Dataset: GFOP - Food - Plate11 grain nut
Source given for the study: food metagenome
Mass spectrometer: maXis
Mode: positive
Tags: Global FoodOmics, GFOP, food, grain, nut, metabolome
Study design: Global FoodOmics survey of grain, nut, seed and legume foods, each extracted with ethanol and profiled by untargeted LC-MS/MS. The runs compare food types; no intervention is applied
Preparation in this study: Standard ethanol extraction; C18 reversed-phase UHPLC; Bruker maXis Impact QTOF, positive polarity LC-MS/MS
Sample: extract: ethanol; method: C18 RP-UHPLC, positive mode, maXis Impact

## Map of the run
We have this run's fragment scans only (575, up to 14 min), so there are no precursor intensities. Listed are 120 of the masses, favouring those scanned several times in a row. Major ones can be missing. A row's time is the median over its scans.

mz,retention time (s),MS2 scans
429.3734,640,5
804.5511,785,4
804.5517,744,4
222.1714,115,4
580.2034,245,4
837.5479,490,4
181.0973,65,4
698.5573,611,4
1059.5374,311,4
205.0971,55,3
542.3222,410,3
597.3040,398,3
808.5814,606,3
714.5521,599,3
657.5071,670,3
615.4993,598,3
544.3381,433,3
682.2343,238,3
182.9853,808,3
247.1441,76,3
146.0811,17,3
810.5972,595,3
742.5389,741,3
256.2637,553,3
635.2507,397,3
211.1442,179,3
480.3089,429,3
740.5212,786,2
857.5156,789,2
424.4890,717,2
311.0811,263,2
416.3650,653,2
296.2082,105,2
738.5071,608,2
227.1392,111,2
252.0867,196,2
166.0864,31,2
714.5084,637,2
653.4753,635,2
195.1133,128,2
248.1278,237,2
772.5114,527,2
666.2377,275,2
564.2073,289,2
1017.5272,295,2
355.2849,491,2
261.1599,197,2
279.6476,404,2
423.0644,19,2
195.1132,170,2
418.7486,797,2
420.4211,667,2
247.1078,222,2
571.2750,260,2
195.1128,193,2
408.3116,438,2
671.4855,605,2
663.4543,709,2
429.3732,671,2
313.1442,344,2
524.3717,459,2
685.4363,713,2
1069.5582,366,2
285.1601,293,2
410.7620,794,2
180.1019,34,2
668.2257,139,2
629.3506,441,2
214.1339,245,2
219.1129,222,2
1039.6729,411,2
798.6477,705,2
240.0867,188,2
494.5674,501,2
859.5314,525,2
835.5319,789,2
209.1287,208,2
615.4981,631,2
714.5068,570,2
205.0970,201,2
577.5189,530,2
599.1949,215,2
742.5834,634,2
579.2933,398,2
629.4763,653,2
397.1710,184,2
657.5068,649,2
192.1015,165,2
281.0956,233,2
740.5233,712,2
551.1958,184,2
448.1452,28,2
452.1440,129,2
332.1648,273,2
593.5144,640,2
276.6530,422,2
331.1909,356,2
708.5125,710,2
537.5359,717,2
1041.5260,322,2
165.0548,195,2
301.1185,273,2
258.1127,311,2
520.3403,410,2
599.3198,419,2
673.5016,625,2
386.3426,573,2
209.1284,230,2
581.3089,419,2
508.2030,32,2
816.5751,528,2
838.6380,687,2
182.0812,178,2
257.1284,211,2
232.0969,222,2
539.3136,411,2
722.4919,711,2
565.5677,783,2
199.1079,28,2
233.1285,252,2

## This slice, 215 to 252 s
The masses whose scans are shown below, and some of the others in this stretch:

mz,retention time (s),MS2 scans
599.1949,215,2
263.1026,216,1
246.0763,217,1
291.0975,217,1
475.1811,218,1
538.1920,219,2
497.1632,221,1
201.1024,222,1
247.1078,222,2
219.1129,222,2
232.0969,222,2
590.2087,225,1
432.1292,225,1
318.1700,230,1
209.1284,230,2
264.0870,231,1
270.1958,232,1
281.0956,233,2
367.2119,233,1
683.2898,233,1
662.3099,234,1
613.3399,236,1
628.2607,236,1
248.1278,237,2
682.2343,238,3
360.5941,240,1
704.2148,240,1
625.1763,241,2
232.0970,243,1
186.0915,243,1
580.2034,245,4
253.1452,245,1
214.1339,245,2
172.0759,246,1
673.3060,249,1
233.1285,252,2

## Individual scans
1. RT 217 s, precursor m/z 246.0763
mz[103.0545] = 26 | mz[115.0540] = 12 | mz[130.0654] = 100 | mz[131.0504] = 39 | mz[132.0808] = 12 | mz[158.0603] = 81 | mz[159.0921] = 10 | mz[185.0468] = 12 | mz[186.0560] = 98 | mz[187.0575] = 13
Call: Likely formula C13H11NO4 ([M+H]+, ion C13H12NO4+).
Peak assignments: 186.0560: C11H8NO2+ | 185.0468: C11H7NO2+• | 158.0603: C10H8NO+ | 132.0808: C9H10N+ | 130.0654: C9H8N+ | 115.0540: C9H7+ | 103.0545: C8H7+
Candidates for C13H11NO4 [M+H]+, with the chance of each: 5-acetamido-1-hydroxynaphthalene-2-carboxylic acid, CC(=O)Nc1cccc2c(O)c(C(=O)O)ccc12 (18%) | something else (82%)

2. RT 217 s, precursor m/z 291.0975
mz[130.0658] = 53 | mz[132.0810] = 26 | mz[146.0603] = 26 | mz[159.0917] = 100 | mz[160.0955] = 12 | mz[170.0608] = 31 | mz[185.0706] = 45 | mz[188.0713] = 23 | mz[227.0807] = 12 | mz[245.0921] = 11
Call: Tentatively Malonyltryptophan, O=C(O)CC(=O)NC(Cc1c[nH]c2ccccc12)C(=O)O (C14H14N2O5, [M+H]+).
Peak assignments: 245.0921: C13H13N2O3+ | 188.0713: C11H10NO2+ | 185.0706: C11H9N2O+ | 170.0608: C11H8NO+ | 159.0917: C10H11N2+ | 146.0603: C9H8NO+ | 132.0810: C9H10N+ | 130.0658: C9H8N+
Candidates for C14H14N2O5 [M+H]+, with the chance of each: Malonyltryptophan, O=C(O)CC(=O)NC(Cc1c[nH]c2ccccc12)C(=O)O (66%) | something else (34%)

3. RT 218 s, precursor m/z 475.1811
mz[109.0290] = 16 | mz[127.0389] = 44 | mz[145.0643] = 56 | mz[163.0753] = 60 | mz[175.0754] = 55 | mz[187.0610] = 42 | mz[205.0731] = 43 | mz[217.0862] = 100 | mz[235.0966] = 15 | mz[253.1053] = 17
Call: Likely formula C21H30O12 ([M+H]+, ion C21H31O12+).
Peak assignments: 235.0966: C13H15O4+ | 217.0862: C13H13O3+ | 187.0610: C8H11O5+ | 175.0754: C11H11O2+ | 163.0753: C10H11O2+ | 145.0643: C10H9O+ | 127.0389: C6H7O3+ | 109.0290: C6H5O2+

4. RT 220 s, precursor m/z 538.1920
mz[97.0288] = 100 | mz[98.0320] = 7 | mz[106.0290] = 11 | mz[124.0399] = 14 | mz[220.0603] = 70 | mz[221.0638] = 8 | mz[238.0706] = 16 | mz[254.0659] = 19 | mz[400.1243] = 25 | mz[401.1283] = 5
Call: Tentatively O=C(OCC1(O)COC(OC2C(Oc3ccc(CCO)cc3)OC(CO)C(O)C2O)C1O)c1cccnc1 or a related isomer (C25H31NO12, [M+H]+). Class: Organooxygen compounds.
Peak assignments: 400.1243: C17H22NO10+ | 254.0659: C11H12NO6+ | 238.0706: C11H12NO5+ | 220.0603: C11H10NO4+ | 124.0399: C6H6NO2+ | 106.0290: C6H4NO+ | 97.0288: C5H5O2+

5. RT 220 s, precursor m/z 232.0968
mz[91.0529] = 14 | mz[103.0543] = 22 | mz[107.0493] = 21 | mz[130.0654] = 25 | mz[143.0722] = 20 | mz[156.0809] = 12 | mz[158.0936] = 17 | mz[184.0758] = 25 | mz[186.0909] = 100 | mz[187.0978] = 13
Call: Likely formula C13H13NO3 ([M+H]+, ion C13H14NO3+).
Peak assignments: 186.0909: C12H12NO+ | 184.0758: C12H10NO+ | 156.0809: C11H10N+ | 143.0722: C10H9N+• | 130.0654: C9H8N+ | 107.0493: C7H7O+ | 103.0543: C8H7+
Candidates for C13H13NO3 [M+H]+, with the chance of each: 2-(furan-2-ylamino)-3-phenylpropanoic acid, O=C(O)C(Cc1ccccc1)Nc1ccco1 (14%) | O=C(O)C(Cc1ccccc1)N1CC=CC1=O (in silico) (14%) | 2-(but-3-ynoylamino)-3-phenylpropanoic acid, C#CCC(=O)NC(Cc1ccccc1)C(=O)O (3%) | something else (69%)

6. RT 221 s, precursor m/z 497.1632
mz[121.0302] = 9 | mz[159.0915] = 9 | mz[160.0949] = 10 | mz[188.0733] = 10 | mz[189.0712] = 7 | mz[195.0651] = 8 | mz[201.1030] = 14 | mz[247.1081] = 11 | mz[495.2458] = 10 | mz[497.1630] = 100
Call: Appears at about the same time as scan 3, and the two masses fit one molecule, C21H30O12, as [M+H]+ there and [M+Na]+ here. The ion is then C21H30NaO12+.

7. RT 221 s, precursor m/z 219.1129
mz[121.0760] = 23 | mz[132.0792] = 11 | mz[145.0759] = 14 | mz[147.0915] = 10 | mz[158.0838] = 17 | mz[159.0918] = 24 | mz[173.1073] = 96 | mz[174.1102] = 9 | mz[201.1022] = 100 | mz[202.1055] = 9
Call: Likely formula C12H14N2O2 ([M+H]+, ion C12H15N2O2+).
Peak assignments: 201.1022: C12H13N2O+ | 173.1073: C11H13N2+ | 159.0918: C10H11N2+ | 158.0838: C10H10N2+• | 147.0915: C9H11N2+ | 145.0759: C9H9N2+ | 121.0760: C7H9N2+
Candidates for C12H14N2O2 [M+H]+, with the chance of each: [5-[(3,6-dimethylpyrazin-2-yl)methyl]furan-2-yl]methanol, Cc1cnc(C)c(Cc2ccc(CO)o2)n1 (6%) | [5-[(3,5-dimethylpyrazin-2-yl)methyl]furan-2-yl]methanol, Cc1cnc(Cc2ccc(CO)o2)c(C)n1 (5%) | something else (89%)

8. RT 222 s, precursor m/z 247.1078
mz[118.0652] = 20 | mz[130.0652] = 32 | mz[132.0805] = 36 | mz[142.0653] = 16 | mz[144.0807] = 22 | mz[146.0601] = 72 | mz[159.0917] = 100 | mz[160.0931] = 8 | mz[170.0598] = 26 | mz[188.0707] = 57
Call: Putatively N-Acetyltryptophan (C13H14N2O3, [M+H]+): CC(O)=NC(Cc1c[nH]c2ccccc12)C(=O)O.
Peak assignments: 188.0707: C11H10NO2+ from *C(Cc1c[nH]c2ccccc12)C(=O)O | 170.0598: C11H8NO+ | 159.0917: C10H11N2+ tryptophan immonium | 146.0601: C9H8NO+ | 144.0807: C10H10N+ | 142.0653: C10H8N+ | 132.0805: C9H10N+ from *Cc1c[nH]c2ccccc12 | 130.0652: C9H8N+ indolylmethyl (quinolinium) | 118.0652: C8H8N+ from *c1c[nH]c2ccccc12

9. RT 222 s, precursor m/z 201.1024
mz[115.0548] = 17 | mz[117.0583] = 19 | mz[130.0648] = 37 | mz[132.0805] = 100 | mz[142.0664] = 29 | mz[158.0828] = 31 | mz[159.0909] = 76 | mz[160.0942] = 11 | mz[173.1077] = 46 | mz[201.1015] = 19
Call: Appears at about the same time as scan 7, and together they fit one molecule, C12H14N2O2, as [M+H]+ there and [M+H-H2O]+ here. That would make the ion C12H13N2O+.
Peak assignments: 201.1015: C12H13N2O+ precursor | 173.1077: C11H13N2+ | 142.0664: C10H8N+ | 132.0805: C9H10N+ | 130.0648: C9H8N+ | 117.0583: C8H7N+• | 115.0548: C9H7+

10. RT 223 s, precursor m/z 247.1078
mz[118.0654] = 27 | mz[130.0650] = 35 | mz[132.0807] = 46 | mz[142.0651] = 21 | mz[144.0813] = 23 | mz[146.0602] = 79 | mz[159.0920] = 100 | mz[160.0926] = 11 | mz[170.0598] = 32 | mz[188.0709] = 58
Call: Level 2: N-Acetyltryptophan | C13H14N2O3 | [M+H]+ | OC(C)=NC(Cc1c[nH]c2ccccc12)C(=O)O.
Peak assignments: 188.0709: C11H10NO2+ from *C(Cc1c[nH]c2ccccc12)C(=O)O | 170.0598: C11H8NO+ | 159.0920: C10H11N2+ tryptophan immonium | 146.0602: C9H8NO+ | 144.0813: C10H10N+ | 142.0651: C10H8N+ | 132.0807: C9H10N+ from *Cc1c[nH]c2ccccc12 | 130.0650: C9H8N+ indolylmethyl (quinolinium) | 118.0654: C8H8N+ from *c1c[nH]c2ccccc12

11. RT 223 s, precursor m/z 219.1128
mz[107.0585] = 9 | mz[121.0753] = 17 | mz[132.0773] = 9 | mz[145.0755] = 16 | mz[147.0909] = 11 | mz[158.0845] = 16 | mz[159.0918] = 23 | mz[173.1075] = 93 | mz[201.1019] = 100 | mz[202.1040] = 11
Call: Likely formula C12H14N2O2 ([M+H]+, ion C12H15N2O2+).
Peak assignments: 201.1019: C12H13N2O+ | 173.1075: C11H13N2+ | 159.0918: C10H11N2+ | 158.0845: C10H10N2+• | 145.0755: C9H9N2+ | 121.0753: C7H9N2+
Candidates for C12H14N2O2 [M+H]+, with the chance of each: [5-[(3,6-dimethylpyrazin-2-yl)methyl]furan-2-yl]methanol, Cc1cnc(C)c(Cc2ccc(CO)o2)n1 (6%) | [5-[(3,5-dimethylpyrazin-2-yl)methyl]furan-2-yl]methanol, Cc1cnc(Cc2ccc(CO)o2)c(C)n1 (5%) | something else (89%)

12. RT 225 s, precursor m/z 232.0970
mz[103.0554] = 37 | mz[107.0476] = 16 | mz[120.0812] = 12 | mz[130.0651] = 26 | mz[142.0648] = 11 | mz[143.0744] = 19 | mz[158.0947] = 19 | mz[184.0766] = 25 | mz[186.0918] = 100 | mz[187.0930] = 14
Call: Likely formula C13H13NO3 ([M+H]+, ion C13H14NO3+). Class: Carboxylic acids and derivatives.
Peak assignments: 186.0918: C12H12NO+ | 184.0766: C12H10NO+ | 142.0648: C10H8N+ | 130.0651: C9H8N+ | 120.0812: C8H10N+
Candidates for C13H13NO3 [M+H]+, with the chance of each: 2-(furan-2-ylamino)-3-phenylpropanoic acid, O=C(O)C(Cc1ccccc1)Nc1ccco1 (14%) | O=C(O)C(Cc1ccccc1)N1CC=CC1=O (in silico) (14%) | 2-(but-3-ynoylamino)-3-phenylpropanoic acid, C#CCC(=O)NC(Cc1ccccc1)C(=O)O (3%) | something else (69%)

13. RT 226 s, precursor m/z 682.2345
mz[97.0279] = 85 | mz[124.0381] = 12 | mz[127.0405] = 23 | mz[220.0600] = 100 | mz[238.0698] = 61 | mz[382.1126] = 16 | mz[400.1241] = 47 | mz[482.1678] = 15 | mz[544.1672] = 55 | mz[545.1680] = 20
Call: Likely formula C31H39NO16 ([M+H]+, ion C31H40NO16+).
Peak assignments: 544.1672: C23H30NO14+ | 482.1678: C22H28NO11+ | 400.1241: C17H22NO10+ | 382.1126: C17H20NO9+ | 220.0600: C11H10NO4+ | 97.0279: C5H5O2+

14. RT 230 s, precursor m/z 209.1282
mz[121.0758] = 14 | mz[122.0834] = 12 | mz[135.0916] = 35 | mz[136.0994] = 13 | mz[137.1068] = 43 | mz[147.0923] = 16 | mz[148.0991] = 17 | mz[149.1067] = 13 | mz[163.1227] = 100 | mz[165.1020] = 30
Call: Composition C11H17N2O2+; not identified further.
Peak assignments: 165.1020: C9H13N2O+ | 163.1227: C10H15N2+ | 149.1067: C9H13N2+ | 148.0991: C9H12N2+• | 147.0923: C9H11N2+ | 137.1068: C8H13N2+ | 136.0994: C8H12N2+• | 135.0916: C8H11N2+ | 122.0834: C7H10N2+• | 121.0758: C7H9N2+

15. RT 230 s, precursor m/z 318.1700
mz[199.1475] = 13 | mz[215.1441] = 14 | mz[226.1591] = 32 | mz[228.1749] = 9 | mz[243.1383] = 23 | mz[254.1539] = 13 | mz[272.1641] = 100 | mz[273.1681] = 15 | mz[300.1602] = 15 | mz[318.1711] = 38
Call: Composition C18H24NO4+; not identified further.
Peak assignments: 318.1711: C18H24NO4+ precursor | 300.1602: C18H22NO3+ | 272.1641: C17H22NO2+ | 254.1539: C17H20NO+ | 243.1383: C16H19O2+ | 228.1749: C16H22N+ | 226.1591: C16H20N+ | 215.1441: C15H19O+

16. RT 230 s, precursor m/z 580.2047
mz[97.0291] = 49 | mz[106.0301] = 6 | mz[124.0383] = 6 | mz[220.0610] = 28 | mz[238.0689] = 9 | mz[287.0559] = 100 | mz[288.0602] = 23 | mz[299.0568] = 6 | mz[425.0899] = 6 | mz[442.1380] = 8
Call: Best ion formula, uncertain: C27H34NO13+. A better scan would help confirm this.
Peak assignments: 287.0559: C15H11O6+ | 220.0610: C11H10NO4+ | 97.0291: C5H5O2+

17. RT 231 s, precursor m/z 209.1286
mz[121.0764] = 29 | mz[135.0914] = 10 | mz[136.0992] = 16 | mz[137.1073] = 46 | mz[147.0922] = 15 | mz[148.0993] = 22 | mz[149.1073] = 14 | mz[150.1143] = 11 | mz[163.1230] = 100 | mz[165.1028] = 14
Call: Composition C11H17N2O2+; not identified further.
Peak assignments: 165.1028: C9H13N2O+ | 163.1230: C10H15N2+ | 149.1073: C9H13N2+ | 148.0993: C9H12N2+• | 147.0922: C9H11N2+ | 137.1073: C8H13N2+ | 136.0992: C8H12N2+• | 135.0914: C8H11N2+ | 121.0764: C7H9N2+

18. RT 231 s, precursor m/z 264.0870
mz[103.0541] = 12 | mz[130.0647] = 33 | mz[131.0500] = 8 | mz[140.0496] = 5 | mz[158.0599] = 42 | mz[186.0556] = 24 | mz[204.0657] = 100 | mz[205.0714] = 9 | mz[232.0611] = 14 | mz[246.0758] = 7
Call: Likely formula C13H13NO5 ([M+H]+, ion C13H14NO5+).
Peak assignments: 246.0758: C13H12NO4+ | 232.0611: C12H10NO4+ | 204.0657: C11H10NO3+ | 186.0556: C11H8NO2+ | 158.0599: C10H8NO+ | 140.0496: C10H6N+ | 131.0500: C9H7O+ | 130.0647: C9H8N+ | 103.0541: C8H7+

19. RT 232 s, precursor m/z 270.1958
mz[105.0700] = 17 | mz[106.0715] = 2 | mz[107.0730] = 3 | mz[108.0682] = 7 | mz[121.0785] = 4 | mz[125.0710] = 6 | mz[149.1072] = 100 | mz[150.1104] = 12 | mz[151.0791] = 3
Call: Composition C17H24N3+; not identified further.
Peak assignments: 149.1072: C9H13N2+ | 105.0700: C8H9+

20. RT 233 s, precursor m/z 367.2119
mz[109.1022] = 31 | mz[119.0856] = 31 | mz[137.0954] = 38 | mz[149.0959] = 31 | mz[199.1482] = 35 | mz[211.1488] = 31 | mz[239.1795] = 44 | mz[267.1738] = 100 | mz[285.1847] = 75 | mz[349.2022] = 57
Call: Composition C20H31O6+; not identified further.
Peak assignments: 349.2022: C20H29O5+ | 285.1847: C19H25O2+ | 267.1738: C19H23O+ | 239.1795: C18H23+ | 199.1482: C15H19+ | 149.0959: C10H13O+ | 137.0954: C9H13O+ | 119.0856: C9H11+ | 109.1022: C8H13+

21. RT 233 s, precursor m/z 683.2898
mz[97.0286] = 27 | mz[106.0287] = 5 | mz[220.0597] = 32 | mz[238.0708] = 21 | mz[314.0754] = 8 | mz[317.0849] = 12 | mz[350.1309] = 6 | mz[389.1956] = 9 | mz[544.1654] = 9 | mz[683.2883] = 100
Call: Small ions: 97.0286 C5H5O2+.

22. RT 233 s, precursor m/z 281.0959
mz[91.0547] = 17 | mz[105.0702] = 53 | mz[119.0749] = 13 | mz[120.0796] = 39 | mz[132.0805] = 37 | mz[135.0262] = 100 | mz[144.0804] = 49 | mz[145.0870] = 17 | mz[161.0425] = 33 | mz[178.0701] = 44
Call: Likely formula C13H16N2O3S ([M+H]+, ion C13H17N2O3S+).
Peak assignments: 161.0425: C10H9S+ | 145.0870: C7H13O3+ | 144.0804: C10H10N+ | 135.0262: C8H7S+ | 132.0805: C9H10N+ | 105.0702: C8H9+ | 91.0547: C7H7+
Candidates for C13H16N2O3S [M+H]+, with the chance of each: O=C(O)CNC(=O)C1CSC(Cc2ccccc2)N1 (in silico) (20%) | something else (80%)

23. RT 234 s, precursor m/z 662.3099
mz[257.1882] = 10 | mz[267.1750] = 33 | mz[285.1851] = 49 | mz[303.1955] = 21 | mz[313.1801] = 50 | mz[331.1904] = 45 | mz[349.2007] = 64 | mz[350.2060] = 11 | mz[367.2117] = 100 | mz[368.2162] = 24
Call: No annotation.

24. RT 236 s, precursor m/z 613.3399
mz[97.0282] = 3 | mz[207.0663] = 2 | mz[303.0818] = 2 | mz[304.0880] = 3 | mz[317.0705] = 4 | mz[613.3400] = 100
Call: Best ion formula, uncertain: C26H54NaO14+. Another ion of the same compound would help confirm this.

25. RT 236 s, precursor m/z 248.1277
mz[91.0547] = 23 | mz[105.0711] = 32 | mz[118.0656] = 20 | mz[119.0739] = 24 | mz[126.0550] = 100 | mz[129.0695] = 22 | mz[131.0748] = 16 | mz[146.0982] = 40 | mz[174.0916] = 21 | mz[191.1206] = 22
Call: Likely formula C14H17NO3 ([M+H]+, ion C14H18NO3+).
Peak assignments: 174.0916: C11H12NO+ | 129.0695: C10H9+ | 126.0550: C6H8NO2+ | 119.0739: C8H9N+• | 118.0656: C8H8N+ | 105.0711: C8H9+ | 91.0547: C7H7+

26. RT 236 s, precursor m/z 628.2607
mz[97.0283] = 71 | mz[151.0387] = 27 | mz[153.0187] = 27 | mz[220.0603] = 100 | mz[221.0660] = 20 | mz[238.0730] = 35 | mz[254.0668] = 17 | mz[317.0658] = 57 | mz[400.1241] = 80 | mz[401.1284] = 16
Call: Small ions: 97.0283 C5H5O2+. Tentative formulas, best first: C30H46NO9S2+ 0.10.

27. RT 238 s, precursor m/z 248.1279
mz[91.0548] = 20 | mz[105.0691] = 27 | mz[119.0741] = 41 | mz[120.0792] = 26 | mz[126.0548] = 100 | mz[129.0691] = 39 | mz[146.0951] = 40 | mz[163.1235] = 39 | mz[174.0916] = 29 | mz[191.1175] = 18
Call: Best ion formula, uncertain: C14H18NO3+. Another ion of the same compound would help confirm this.
Peak assignments: 174.0916: C11H12NO+ | 126.0548: C6H8NO2+ | 119.0741: C8H9N+• | 105.0691: C8H9+ | 91.0548: C7H7+

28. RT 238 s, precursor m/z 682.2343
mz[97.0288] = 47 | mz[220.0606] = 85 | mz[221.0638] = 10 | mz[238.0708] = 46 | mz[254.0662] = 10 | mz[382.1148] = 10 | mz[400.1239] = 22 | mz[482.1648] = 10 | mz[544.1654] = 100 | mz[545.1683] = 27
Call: Likely formula C31H39NO16 ([M+H]+, ion C31H40NO16+).
Peak assignments: 544.1654: C23H30NO14+ | 482.1648: C22H28NO11+ | 400.1239: C17H22NO10+ | 382.1148: C17H20NO9+ | 254.0662: C11H12NO6+ | 238.0708: C11H12NO5+ | 220.0606: C11H10NO4+ | 97.0288: C5H5O2+

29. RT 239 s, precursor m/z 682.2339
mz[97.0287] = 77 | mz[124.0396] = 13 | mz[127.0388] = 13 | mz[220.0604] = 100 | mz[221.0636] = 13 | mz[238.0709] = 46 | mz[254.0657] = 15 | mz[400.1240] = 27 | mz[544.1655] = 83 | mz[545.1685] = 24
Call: Likely formula C31H39NO16 ([M+H]+, ion C31H40NO16+).
Peak assignments: 544.1655: C23H30NO14+ | 400.1240: C17H22NO10+ | 254.0657: C11H12NO6+ | 238.0709: C11H12NO5+ | 220.0604: C11H10NO4+ | 127.0388: C6H7O3+ | 124.0396: C6H6NO2+ | 97.0287: C5H5O2+

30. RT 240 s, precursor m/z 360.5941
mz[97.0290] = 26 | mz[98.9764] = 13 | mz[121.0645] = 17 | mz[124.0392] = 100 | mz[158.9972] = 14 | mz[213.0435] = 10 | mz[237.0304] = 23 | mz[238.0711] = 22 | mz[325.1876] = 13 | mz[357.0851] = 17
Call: Small ions: 124.0392 C6H6NO2+, 97.0290 C5H5O2+.

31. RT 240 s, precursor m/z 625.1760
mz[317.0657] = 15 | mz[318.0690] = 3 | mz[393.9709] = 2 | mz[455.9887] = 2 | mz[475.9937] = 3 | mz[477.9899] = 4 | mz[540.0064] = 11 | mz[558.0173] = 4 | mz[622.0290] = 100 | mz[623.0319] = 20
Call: Composition C28H33O16+; not identified further. Some main peaks are unassigned, so the spectrum may be mixed.

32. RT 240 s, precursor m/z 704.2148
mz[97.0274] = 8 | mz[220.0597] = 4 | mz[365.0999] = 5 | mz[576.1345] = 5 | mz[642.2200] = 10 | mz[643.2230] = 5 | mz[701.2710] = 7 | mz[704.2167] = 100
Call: This mass peaks at the same time as that of scan 13, and together they fit one molecule, C31H39NO16, as [M+H]+ there and [M+Na]+ here. That would make the ion C31H39NNaO16+.

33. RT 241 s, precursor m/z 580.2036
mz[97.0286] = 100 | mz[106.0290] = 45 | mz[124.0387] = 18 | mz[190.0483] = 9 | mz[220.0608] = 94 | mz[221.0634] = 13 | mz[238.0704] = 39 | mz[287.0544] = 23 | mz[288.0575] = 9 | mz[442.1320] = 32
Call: Likely formula C27H33NO13 ([M+H]+, ion C27H34NO13+). Class: Organooxygen compounds.
Peak assignments: 287.0544: C15H11O6+ | 220.0608: C11H10NO4+ | 124.0387: C6H6NO2+ | 106.0290: C6H4NO+ | 97.0286: C5H5O2+

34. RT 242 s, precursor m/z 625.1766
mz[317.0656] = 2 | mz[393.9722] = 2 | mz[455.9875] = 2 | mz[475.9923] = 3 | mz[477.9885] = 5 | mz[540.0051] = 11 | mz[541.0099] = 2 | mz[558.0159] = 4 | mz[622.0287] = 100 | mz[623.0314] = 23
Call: Composition C28H33O16+; not identified further. Some main peaks are unassigned, so the spectrum may be mixed.

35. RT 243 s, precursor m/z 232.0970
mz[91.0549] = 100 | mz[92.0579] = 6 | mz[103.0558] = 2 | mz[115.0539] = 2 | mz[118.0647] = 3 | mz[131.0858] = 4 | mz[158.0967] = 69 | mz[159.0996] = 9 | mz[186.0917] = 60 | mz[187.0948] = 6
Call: Likely formula C13H13NO3 ([M+H]+, ion C13H14NO3+).
Peak assignments: 186.0917: C12H12NO+ | 158.0967: C11H12N+ | 131.0858: C10H11+ | 91.0549: C7H7+
Candidates for C13H13NO3 [M+H]+, with the chance of each: O=C(O)C(Cc1ccccc1)N1CC=CC1=O (in silico) (9%) | O=C(O)C1CCC(=O)N1C=Cc1ccccc1 (in silico) (4%) | 1-benzyl-3-oxa-8-azabicyclo[3.2.1]octane-2,4-dione, O=C1OC(=O)C2(Cc3ccccc3)CCC1N2 (4%) | something else (83%)

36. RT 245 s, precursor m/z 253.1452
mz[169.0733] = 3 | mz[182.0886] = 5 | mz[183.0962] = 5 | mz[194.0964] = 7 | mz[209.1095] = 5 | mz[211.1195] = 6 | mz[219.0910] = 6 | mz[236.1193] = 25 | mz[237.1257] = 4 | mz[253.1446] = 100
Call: Losses from the precursor: NH3 to 236.1193. Tentative formulas, best first: C15H17N4+ 0.90. The first would be C15H16N4 as [M+H]+. Assuming C15H17N4+: fragment formulas: 236.1193 C15H14N3+, 194.0964 C14H12N+.

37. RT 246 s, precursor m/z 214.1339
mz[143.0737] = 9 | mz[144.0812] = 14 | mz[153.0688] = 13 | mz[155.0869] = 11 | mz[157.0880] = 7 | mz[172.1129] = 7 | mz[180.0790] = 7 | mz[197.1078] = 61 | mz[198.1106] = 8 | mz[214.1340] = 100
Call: Best ion formula, uncertain: C13H16N3+. This spectrum alone may not be enough to confirm it.
Peak assignments: 214.1340: C13H16N3+ precursor | 197.1078: C13H13N2+ | 172.1129: C12H14N+ | 157.0880: C11H11N+• | 144.0812: C10H10N+ | 143.0737: C10H9N+•

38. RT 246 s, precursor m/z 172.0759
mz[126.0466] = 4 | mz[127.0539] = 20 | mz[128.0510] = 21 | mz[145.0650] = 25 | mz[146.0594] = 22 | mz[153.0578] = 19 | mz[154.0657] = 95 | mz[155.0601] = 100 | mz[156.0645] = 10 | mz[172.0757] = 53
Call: Likely formula C11H9NO ([M+H]+, ion C11H10NO+).
Peak assignments: 172.0757: C11H10NO+ precursor | 154.0657: C11H8N+ | 153.0578: C11H7N+• | 146.0594: C9H8NO+ | 145.0650: C10H9O+ | 127.0539: C10H7+
Candidates for C11H9NO [M+H]+, with the chance of each: 6-phenyl-1H-pyridin-2-one, O=c1cccc(-c2ccccc2)[nH]1 (8%) | 5-phenyl-1H-pyridin-2-one, O=c1ccc(-c2ccccc2)c[nH]1 (5%) | something else (87%)

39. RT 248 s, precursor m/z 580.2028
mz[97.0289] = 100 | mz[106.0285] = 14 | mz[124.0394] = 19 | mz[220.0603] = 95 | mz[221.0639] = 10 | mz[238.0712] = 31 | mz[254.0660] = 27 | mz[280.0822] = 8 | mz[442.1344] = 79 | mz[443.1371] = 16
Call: Likely formula C27H33NO13 ([M+H]+, ion C27H34NO13+).
Peak assignments: 442.1344: C19H24NO11+ | 280.0822: C13H14NO6+ | 254.0660: C11H12NO6+ | 238.0712: C11H12NO5+ | 220.0603: C11H10NO4+ | 124.0394: C6H6NO2+ | 106.0285: C6H4NO+ | 97.0289: C5H5O2+

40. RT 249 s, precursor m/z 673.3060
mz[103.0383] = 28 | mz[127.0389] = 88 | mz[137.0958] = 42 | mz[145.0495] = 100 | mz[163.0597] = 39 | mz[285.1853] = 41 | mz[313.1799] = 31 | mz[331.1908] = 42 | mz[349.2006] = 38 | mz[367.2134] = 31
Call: Likely formula C32H48O15 ([M+H]+, ion C32H49O15+).
Peak assignments: 367.2134: C20H31O6+ | 349.2006: C20H29O5+ | 331.1908: C20H27O4+ | 313.1799: C20H25O3+ | 285.1853: C19H25O2+ | 163.0597: C6H11O5+ | 145.0495: C6H9O4+ | 137.0958: C9H13O+ | 127.0389: C6H7O3+ | 103.0383: C4H7O3+

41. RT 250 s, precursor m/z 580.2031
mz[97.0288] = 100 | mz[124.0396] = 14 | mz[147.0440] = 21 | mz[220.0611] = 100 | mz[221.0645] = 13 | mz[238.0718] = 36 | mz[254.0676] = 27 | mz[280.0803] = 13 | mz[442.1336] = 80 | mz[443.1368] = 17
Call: Likely formula C27H33NO13 ([M+H]+, ion C27H34NO13+).
Peak assignments: 442.1336: C19H24NO11+ | 238.0718: C11H12NO5+ | 220.0611: C11H10NO4+ | 147.0440: C9H7O2+ | 124.0396: C6H6NO2+ | 97.0288: C5H5O2+

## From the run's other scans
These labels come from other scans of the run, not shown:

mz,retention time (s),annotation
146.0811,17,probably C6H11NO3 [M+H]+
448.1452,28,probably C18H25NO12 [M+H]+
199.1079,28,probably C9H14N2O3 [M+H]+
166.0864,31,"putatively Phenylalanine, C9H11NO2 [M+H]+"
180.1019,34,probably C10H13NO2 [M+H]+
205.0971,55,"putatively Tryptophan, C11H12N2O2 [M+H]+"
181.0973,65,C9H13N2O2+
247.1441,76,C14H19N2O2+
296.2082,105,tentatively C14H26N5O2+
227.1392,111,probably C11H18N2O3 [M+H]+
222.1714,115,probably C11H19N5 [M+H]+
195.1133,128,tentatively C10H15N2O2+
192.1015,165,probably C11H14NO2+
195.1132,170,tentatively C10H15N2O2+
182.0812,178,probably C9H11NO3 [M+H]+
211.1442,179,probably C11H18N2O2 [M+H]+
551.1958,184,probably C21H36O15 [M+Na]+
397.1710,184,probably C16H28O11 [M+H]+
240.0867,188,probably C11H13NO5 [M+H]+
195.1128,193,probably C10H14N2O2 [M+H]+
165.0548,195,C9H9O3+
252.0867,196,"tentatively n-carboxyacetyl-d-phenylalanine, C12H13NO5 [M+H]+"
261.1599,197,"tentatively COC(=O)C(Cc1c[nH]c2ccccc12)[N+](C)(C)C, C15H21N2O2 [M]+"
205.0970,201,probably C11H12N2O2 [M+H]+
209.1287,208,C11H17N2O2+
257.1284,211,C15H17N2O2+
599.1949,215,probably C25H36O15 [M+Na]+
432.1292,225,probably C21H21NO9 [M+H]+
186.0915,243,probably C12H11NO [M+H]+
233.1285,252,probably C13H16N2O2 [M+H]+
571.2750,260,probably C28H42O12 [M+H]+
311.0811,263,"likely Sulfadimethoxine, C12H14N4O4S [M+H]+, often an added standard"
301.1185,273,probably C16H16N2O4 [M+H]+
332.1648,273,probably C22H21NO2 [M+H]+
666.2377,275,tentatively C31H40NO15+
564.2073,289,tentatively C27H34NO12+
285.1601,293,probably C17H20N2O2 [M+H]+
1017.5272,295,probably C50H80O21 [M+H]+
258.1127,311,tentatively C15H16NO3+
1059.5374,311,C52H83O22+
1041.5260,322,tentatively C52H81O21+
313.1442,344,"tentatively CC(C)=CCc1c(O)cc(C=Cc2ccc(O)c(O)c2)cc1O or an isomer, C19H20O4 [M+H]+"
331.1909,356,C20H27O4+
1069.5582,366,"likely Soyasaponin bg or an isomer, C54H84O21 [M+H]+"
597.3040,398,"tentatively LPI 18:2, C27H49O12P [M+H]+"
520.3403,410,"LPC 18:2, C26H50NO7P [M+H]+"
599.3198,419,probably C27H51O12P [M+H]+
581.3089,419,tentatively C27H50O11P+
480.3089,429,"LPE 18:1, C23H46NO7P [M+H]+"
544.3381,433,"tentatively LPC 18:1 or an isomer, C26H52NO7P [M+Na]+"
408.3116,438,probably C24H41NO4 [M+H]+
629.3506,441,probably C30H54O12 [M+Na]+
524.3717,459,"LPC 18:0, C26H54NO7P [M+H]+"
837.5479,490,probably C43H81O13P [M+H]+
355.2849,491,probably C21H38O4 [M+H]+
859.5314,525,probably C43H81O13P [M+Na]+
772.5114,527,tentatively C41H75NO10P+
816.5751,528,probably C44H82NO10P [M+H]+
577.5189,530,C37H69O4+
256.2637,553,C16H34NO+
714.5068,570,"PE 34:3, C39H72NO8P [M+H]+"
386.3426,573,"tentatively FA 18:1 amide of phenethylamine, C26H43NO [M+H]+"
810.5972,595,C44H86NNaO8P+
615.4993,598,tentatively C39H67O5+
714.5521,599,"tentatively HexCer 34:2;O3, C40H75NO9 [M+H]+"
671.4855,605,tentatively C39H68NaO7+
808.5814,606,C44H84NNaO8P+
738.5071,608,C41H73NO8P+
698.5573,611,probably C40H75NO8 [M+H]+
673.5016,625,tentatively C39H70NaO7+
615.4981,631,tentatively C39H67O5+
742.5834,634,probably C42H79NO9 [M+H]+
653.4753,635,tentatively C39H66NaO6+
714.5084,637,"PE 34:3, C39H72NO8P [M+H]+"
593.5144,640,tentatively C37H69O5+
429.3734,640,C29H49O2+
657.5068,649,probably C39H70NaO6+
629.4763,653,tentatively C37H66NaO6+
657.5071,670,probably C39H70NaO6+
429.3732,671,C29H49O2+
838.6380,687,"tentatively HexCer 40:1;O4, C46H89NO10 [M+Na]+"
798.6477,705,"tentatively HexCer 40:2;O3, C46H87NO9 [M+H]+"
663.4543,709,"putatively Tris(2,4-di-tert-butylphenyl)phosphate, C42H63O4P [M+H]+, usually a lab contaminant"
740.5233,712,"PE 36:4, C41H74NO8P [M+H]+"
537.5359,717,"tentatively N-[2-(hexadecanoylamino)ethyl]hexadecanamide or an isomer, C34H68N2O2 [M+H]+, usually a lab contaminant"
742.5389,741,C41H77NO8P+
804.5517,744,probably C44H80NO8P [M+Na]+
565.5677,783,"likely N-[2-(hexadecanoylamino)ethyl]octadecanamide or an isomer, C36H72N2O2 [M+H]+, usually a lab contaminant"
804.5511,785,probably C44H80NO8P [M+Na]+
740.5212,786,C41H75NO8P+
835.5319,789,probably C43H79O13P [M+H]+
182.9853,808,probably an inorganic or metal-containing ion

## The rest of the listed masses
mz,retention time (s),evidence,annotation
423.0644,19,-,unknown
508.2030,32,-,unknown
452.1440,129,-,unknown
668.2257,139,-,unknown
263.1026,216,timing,probably [M+NH4]+ of the molecule that gives 246.0763 (C13H11NO4)
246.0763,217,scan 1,probably C13H11NO4 [M+H]+
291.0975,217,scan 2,"tentatively Malonyltryptophan, C14H14N2O5 [M+H]+"
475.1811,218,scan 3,probably C21H30O12 [M+H]+
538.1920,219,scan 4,"tentatively O=C(OCC1(O)COC(OC2C(Oc3ccc(CCO)cc3)OC(CO)C(O)C2O)C1O)c1cccnc1 or an isomer, C25H31NO12 [M+H]+"
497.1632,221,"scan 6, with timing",probably [M+Na]+ of the molecule that gives 475.1811 (C21H30O12)
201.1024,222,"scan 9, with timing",probably [M+H-H2O]+ of the molecule that gives 219.1129 (C12H14N2O2)
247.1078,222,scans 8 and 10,"putatively N-Acetyltryptophan, C13H14N2O3 [M+H]+"
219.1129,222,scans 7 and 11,probably C12H14N2O2 [M+H]+
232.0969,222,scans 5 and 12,probably C13H13NO3 [M+H]+
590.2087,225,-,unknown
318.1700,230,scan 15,C18H24NO4+
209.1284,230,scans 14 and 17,C11H17N2O2+
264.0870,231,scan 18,probably C13H13NO5 [M+H]+
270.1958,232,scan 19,C17H24N3+
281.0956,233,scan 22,probably C13H16N2O3S [M+H]+
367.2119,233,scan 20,C20H31O6+
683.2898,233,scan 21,unknown
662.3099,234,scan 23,unknown
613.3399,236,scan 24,tentatively C26H54NaO14+
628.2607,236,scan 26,unknown
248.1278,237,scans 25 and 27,probably C14H17NO3 [M+H]+
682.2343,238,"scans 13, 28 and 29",probably C31H39NO16 [M+H]+
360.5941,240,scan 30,unknown
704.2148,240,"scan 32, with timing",probably [M+Na]+ of the molecule that gives 682.2343 (C31H39NO16)
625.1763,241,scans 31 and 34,probably C28H33O16+ (the spectrum may be mixed)
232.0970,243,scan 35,probably C13H13NO3 [M+H]+
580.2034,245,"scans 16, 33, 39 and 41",probably C27H33NO13 [M+H]+
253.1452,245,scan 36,unknown
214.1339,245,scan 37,tentatively C13H16N3+
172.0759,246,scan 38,probably C11H9NO [M+H]+
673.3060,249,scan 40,probably C32H48O15 [M+H]+
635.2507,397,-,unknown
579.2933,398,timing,probably [M+H-H2O]+ of the molecule that gives 597.3040 (tentatively LPI 18:2)
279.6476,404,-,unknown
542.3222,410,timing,probably [M+Na]+ of the molecule that gives 520.3403 (LPC 18:2)
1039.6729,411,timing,probably [2M+H]+ of the molecule that gives 520.3403 (LPC 18:2)
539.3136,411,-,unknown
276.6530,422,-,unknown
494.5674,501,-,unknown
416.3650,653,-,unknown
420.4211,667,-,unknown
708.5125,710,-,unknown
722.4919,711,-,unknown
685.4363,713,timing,"probably [M+Na]+ of the molecule that gives 663.4543 (putatively Tris(2,4-di-tert-butylphenyl)phosphate), usually a lab contaminant"
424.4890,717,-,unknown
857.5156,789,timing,probably [M+Na]+ of the molecule that gives 835.5319 (C43H79O13P)
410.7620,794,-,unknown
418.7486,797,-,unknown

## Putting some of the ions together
- At 217 s, 2 masses probably come from one molecule, C13H11NO4: 246.0763 [M+H]+ and 263.1026 [M+NH4]+.
- At 218 s, 2 masses probably come from one molecule, C21H30O12: 475.1811 [M+H]+ and 497.1632 [M+Na]+.
- At 222 s, 2 masses probably come from one molecule, C12H14N2O2: 219.1129 [M+H]+ and 201.1024 [M+H-H2O]+.
- At 238 s, 2 masses probably come from one molecule, C31H39NO16: 682.2343 [M+H]+ and 704.2148 [M+Na]+.
- At 398 s, 2 masses probably come from one molecule, tentatively LPI 18:2 (C27H49O12P): 597.3040 [M+H]+ and 579.2933 [M+H-H2O]+.
- At 410 s, 3 masses probably come from one molecule, LPC 18:2 (C26H50NO7P): 520.3403 [M+H]+, 542.3222 [M+Na]+ and 1039.6729 [2M+H]+.
- At 709 s, 2 masses probably come from one molecule, putatively Tris(2,4-di-tert-butylphenyl)phosphate (C42H63O4P), usually a lab contaminant: 663.4543 [M+H]+ and 685.4363 [M+Na]+.
- At 789 s, 2 masses probably come from one molecule, C43H79O13P: 835.5319 [M+H]+ and 857.5156 [M+Na]+.